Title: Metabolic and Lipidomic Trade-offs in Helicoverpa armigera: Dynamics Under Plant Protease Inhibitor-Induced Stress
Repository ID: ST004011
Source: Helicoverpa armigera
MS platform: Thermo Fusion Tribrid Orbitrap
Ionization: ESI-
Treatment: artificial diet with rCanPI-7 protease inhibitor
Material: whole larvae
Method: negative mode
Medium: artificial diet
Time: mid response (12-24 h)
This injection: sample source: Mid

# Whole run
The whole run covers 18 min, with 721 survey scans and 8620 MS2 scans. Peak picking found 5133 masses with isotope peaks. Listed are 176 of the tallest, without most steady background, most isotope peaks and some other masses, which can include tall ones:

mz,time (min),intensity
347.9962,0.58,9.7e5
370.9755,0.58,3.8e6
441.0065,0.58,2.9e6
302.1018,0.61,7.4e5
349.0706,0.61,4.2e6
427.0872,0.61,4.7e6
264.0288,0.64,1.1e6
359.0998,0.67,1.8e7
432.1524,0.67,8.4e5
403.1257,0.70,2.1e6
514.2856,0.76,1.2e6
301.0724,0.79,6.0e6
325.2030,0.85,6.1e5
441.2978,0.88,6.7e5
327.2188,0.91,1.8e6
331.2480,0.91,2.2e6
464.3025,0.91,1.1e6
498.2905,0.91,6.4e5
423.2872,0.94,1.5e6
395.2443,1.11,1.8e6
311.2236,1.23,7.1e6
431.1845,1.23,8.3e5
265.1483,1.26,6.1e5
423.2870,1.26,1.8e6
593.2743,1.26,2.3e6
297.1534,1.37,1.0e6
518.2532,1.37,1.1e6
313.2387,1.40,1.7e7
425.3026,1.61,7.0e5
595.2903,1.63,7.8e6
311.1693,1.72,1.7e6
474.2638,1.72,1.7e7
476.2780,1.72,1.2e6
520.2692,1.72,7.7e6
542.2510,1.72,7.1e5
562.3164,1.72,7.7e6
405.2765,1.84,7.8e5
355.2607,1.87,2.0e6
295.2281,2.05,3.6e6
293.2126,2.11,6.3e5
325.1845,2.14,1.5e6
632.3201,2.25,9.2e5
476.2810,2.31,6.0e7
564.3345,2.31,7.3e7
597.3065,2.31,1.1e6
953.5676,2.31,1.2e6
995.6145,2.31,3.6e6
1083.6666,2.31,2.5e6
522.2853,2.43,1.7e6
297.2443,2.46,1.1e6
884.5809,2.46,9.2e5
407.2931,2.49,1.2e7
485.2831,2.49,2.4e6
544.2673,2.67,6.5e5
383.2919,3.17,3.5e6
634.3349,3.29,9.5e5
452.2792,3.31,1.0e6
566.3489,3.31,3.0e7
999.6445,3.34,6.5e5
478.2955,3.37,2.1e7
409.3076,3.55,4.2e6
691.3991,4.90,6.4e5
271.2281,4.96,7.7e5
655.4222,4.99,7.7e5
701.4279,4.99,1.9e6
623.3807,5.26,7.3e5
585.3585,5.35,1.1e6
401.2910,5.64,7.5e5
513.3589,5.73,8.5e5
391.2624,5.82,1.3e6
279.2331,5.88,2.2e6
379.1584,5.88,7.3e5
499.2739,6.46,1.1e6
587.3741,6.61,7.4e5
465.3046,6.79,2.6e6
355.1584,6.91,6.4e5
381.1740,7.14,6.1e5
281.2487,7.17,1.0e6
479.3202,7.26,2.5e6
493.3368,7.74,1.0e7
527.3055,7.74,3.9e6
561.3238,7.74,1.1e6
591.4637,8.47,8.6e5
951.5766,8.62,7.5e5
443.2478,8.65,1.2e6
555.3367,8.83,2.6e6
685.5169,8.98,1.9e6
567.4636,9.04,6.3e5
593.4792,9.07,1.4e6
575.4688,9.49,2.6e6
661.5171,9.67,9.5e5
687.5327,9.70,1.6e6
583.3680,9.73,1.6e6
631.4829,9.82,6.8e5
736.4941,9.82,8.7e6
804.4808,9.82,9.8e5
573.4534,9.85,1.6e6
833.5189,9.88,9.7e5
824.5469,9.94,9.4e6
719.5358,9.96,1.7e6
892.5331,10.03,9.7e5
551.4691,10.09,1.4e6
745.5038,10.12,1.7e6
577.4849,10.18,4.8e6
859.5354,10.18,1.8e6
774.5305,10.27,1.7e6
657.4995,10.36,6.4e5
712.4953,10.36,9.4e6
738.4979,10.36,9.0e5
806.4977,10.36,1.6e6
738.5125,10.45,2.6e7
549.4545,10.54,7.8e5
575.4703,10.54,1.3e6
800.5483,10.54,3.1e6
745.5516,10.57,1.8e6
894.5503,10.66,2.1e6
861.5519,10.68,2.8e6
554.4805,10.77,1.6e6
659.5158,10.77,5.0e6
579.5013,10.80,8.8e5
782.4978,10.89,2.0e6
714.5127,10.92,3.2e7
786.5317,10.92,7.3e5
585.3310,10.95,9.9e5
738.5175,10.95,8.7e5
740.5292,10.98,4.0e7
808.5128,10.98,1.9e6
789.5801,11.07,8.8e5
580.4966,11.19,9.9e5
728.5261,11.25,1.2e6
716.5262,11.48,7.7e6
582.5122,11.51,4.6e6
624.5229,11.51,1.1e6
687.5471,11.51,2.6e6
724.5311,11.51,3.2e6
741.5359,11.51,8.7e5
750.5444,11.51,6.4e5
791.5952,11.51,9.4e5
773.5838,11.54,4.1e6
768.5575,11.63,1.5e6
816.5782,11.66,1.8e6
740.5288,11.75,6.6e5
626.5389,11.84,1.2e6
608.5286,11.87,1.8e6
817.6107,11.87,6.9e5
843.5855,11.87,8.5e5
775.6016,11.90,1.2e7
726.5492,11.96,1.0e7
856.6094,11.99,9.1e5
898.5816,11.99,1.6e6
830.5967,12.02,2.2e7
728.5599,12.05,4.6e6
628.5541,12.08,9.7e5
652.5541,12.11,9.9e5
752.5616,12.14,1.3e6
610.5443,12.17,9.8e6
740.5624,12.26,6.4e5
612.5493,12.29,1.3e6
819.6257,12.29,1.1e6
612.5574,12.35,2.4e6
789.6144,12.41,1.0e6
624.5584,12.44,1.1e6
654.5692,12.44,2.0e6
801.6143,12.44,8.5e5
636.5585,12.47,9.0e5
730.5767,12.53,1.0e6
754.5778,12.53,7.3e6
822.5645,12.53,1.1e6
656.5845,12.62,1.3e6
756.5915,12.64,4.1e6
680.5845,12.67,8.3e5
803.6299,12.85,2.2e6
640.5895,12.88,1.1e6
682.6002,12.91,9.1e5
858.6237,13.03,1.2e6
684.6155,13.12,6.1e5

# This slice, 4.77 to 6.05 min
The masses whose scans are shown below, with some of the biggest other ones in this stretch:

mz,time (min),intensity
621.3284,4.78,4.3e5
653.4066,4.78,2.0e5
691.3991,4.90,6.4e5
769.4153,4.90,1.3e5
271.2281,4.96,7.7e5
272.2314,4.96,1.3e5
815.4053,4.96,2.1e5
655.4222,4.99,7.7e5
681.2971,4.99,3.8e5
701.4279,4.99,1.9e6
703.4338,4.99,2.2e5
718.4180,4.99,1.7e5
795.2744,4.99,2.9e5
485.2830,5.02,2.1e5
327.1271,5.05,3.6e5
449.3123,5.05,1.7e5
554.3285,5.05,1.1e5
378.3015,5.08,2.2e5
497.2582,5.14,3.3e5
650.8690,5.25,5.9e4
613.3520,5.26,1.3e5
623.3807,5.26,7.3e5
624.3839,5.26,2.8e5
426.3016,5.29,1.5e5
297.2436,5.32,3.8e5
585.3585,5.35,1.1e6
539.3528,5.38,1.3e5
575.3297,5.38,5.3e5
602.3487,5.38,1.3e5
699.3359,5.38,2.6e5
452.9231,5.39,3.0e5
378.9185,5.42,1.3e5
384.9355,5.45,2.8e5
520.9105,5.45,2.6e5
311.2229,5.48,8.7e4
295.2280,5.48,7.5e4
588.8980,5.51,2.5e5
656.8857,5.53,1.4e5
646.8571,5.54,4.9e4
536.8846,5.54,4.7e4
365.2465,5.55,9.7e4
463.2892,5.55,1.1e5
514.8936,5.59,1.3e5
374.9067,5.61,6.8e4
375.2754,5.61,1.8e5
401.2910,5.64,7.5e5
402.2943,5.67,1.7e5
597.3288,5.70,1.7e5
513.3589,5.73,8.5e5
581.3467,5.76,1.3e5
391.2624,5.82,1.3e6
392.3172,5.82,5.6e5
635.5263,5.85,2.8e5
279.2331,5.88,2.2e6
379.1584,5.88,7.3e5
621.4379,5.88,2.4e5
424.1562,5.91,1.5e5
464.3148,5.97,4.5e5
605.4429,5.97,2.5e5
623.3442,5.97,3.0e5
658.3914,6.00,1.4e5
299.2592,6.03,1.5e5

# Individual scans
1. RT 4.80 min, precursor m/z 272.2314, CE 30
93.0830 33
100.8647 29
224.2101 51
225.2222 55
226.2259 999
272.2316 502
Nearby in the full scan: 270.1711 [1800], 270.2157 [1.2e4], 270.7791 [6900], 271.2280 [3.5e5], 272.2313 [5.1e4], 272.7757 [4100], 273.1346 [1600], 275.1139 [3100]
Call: The ion is C16H31O3-. The selected precursor is its M+1 isotope peak.

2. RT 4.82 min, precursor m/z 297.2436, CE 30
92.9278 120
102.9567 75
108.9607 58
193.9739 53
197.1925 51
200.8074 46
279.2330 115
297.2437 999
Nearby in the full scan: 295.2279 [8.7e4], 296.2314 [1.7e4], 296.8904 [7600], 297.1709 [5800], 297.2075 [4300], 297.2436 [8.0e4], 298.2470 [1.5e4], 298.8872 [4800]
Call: The ion is C18H33O3-.

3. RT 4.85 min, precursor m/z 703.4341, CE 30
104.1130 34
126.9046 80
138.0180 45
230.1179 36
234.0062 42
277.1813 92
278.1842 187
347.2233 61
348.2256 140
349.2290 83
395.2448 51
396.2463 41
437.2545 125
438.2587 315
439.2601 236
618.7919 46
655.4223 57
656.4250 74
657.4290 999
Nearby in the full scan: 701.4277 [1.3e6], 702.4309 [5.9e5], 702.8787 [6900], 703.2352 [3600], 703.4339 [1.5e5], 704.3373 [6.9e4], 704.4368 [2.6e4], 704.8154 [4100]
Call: Best ion formula, uncertain: C40H61O10-. The selected precursor is its M+2 isotope peak.

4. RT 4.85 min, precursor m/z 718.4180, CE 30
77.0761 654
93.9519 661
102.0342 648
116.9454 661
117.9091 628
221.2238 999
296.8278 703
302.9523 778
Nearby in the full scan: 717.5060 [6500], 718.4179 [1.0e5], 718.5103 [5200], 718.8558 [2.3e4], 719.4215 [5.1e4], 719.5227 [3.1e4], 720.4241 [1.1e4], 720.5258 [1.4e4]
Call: Best ion formula, uncertain: C40H56N5O7-. Much of the strong signal is not assigned to this ion.

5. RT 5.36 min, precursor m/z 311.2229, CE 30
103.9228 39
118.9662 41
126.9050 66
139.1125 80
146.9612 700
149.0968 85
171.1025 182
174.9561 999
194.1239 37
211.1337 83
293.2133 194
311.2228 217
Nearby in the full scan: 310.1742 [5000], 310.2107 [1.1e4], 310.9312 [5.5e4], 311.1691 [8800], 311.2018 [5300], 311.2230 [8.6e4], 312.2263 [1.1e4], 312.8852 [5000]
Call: Best ion formula, uncertain: C18H31O4-. Much of the strong signal is not assigned to this ion.

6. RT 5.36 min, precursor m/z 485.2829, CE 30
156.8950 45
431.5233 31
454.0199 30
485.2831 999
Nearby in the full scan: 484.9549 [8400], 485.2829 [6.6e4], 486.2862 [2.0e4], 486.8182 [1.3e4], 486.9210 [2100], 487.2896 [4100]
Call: Best ion formula, uncertain: C29H42O4P-.

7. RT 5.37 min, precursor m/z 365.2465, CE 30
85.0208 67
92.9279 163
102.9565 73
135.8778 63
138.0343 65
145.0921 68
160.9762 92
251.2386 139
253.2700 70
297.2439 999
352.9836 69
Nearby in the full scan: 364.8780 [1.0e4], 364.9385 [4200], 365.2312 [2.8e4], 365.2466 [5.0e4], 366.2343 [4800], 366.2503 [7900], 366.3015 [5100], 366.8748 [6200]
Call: Formula candidates: C18H38O5P- 0.48; C19H38ClO4- 0.14. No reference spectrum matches.

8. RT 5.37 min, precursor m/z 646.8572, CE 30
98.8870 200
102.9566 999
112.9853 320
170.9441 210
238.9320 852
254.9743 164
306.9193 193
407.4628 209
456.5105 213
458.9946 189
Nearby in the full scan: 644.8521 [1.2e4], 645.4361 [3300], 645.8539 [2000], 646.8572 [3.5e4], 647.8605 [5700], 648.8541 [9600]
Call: Reads as inorganic or metal-containing ion.

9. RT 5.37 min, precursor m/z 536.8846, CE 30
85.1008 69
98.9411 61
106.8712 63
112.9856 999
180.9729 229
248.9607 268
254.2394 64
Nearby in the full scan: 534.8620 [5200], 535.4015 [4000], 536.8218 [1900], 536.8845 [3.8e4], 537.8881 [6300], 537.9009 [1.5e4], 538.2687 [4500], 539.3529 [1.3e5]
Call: Reads as inorganic or metal-containing ion.

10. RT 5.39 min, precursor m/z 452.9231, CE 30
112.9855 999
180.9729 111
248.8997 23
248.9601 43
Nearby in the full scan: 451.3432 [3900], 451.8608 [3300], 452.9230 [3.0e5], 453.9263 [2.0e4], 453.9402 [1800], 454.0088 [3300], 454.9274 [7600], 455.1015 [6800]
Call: Reads as inorganic or metal-containing ion.

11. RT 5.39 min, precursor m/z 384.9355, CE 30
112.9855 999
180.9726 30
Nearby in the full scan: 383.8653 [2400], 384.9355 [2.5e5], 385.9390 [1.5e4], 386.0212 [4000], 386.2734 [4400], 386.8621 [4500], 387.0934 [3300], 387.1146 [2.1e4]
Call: Probably not a sample metabolite as such: salt cluster ion, C6O6F9Na2-.

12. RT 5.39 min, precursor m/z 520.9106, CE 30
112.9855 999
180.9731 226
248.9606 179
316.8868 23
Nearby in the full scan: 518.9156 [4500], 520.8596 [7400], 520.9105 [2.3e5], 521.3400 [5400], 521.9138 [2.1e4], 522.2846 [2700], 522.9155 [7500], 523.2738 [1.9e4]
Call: Reads as inorganic or metal-containing ion.

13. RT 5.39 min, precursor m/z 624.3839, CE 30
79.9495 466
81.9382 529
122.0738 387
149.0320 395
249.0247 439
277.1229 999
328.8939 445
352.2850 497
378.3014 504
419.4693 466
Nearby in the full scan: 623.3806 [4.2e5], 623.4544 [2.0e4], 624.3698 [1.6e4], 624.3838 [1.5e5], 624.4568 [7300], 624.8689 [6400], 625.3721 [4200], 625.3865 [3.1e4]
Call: Best ion formula, uncertain: C34H55O10-. The selected precursor is its M+1 isotope peak.

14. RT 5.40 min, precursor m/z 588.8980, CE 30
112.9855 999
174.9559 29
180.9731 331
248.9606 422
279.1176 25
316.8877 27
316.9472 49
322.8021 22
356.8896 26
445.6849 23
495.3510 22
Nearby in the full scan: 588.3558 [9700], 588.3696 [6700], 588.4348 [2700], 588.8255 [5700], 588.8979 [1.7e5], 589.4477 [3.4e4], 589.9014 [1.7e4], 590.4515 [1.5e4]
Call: Reads as inorganic or metal-containing ion.

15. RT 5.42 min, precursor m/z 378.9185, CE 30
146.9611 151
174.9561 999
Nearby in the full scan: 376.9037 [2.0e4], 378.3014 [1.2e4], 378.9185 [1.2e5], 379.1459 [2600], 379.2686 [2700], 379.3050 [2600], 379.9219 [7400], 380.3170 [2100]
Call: Reads as inorganic or metal-containing ion.

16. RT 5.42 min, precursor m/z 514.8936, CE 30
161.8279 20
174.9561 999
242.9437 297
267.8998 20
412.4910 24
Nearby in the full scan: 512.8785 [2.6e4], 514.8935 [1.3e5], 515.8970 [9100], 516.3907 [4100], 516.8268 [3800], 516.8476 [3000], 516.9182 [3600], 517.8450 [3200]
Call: Reads as inorganic or metal-containing ion.

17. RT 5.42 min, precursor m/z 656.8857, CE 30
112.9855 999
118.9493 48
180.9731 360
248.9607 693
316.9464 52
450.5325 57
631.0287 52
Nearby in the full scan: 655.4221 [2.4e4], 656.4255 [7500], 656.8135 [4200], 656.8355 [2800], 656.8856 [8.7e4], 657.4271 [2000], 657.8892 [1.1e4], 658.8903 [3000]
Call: Reads as inorganic or metal-containing ion.

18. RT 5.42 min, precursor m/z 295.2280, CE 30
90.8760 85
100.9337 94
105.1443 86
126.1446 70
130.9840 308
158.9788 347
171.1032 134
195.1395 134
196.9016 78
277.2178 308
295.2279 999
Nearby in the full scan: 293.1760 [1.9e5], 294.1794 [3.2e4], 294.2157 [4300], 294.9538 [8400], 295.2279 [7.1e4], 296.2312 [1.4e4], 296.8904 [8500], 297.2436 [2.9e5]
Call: The ion is C18H31O3-. Possibly formed in the source.

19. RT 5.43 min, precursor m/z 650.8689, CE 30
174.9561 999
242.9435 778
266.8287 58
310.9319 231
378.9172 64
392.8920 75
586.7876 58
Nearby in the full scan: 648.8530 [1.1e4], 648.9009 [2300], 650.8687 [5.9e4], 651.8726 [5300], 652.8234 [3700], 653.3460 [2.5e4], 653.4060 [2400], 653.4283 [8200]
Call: Reads as inorganic or metal-containing ion. A better scan would help confirm this.

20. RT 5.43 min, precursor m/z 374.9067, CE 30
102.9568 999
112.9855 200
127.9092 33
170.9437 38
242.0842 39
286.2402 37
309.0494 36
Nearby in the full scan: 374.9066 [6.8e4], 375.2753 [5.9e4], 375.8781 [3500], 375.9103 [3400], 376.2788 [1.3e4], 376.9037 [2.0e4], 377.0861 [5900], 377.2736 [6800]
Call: Probably not a sample metabolite as such: salt cluster ion, C5H5O10ClNa5-.

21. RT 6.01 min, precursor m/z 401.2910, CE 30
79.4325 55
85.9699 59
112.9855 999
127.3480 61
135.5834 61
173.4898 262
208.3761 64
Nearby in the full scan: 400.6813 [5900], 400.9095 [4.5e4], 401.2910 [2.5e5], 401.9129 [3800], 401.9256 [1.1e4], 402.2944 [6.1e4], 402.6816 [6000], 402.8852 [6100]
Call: Best ion formula, uncertain: C22H41O6-. A better scan would help confirm this. Much of the strong signal is not assigned to this ion.

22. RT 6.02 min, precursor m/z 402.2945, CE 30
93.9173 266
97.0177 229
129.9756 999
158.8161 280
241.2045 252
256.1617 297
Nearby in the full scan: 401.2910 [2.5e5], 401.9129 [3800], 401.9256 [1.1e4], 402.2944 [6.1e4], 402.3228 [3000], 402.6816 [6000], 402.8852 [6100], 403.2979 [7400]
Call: Best ion formula, uncertain: C22H41O6-. The selected precursor is its M+1 isotope peak.

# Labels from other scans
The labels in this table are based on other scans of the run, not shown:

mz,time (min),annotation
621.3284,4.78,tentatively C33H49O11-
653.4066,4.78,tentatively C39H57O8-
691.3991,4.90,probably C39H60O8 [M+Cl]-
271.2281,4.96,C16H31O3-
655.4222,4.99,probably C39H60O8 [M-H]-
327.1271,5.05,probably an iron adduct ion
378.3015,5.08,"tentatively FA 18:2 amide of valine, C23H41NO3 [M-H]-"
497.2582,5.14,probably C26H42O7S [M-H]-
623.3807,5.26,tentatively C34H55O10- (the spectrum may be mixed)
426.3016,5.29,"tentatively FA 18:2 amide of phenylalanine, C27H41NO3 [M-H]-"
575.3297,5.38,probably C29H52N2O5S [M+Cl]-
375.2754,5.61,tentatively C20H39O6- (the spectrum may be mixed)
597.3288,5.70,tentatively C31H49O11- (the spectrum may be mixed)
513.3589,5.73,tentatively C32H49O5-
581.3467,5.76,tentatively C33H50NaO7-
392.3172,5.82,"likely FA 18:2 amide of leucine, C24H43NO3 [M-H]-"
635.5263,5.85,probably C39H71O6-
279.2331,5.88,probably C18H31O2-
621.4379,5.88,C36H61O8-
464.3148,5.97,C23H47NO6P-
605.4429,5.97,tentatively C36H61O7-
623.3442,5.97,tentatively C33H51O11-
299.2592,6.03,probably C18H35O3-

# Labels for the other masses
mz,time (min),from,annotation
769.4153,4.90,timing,probably [M+CF3COO]- of the molecule that gives 691.3991 (C39H60O8)
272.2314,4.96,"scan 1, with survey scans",probably an isotope peak of 271.2281
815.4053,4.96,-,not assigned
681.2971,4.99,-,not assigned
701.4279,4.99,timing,probably [M+HCOO]- of the molecule that gives 655.4222 (C39H60O8)
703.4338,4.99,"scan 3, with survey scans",probably an isotope peak of 701.4279
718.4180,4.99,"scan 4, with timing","tentatively C40H56N5O7- (the spectrum may be mixed), though it may just be [M+NO3]- of the molecule that gives 655.4222 (C39H60O8)"
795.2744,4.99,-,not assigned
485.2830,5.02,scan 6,tentatively C29H42O4P-
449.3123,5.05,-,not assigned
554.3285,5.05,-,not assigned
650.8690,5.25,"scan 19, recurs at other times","probably an inorganic or metal-containing ion (perhaps background, or a peak's tail)"
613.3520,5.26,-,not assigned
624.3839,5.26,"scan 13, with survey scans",probably an isotope peak of 623.3807
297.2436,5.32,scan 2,probably C18H33O3-
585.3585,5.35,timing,probably [M+HCOO]- of the molecule that gives 575.3297 (C29H52N2O5S)
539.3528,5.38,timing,probably [M-H]- of the molecule that gives 575.3297 (C29H52N2O5S)
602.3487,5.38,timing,probably [M+NO3]- of the molecule that gives 575.3297 (C29H52N2O5S)
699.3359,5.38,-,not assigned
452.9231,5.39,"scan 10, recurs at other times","probably an inorganic or metal-containing ion (perhaps background, or a peak's tail)"
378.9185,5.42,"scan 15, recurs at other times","probably an inorganic or metal-containing ion (perhaps background, or a peak's tail)"
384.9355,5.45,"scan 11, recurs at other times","probably a salt cluster ion (perhaps background, or a peak's tail)"
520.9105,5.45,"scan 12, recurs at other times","probably an inorganic or metal-containing ion (perhaps background, or a peak's tail)"
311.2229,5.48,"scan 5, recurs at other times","tentatively C18H31O4- (the spectrum may be mixed) (perhaps background, or a peak's tail)"
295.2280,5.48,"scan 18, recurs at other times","probably C18H31O3- (perhaps background, or a peak's tail)"
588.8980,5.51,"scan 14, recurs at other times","probably an inorganic or metal-containing ion (perhaps background, or a peak's tail)"
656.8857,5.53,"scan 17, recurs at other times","probably an inorganic or metal-containing ion (perhaps background, or a peak's tail)"
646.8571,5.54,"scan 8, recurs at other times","probably an inorganic or metal-containing ion (perhaps background, or a peak's tail)"
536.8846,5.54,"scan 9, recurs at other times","probably an inorganic or metal-containing ion (perhaps background, or a peak's tail)"
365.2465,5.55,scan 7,not assigned
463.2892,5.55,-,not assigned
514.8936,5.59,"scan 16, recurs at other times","probably an inorganic or metal-containing ion (perhaps background, or a peak's tail)"
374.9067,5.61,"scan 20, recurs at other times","probably a salt cluster ion (perhaps background, or a peak's tail)"
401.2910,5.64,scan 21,tentatively C22H41O6- (the spectrum may be mixed)
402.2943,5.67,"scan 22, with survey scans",probably an isotope peak of 401.2910
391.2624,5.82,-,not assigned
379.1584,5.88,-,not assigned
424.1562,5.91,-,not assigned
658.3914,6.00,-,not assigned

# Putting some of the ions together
- At 4.90 min, 2 masses probably come from one molecule, C39H60O8: 691.3991 [M+Cl]- and 769.4153 [M+CF3COO]-.
- At 4.99 min, 2 masses probably come from one molecule, C39H60O8: 655.4222 [M-H]- and 701.4279 [M+HCOO]-.
- At 5.38 min, 4 masses probably come from one molecule, C29H52N2O5S: 575.3297 [M+Cl]-, 539.3528 [M-H]-, 585.3585 [M+HCOO]- and 602.3487 [M+NO3]-.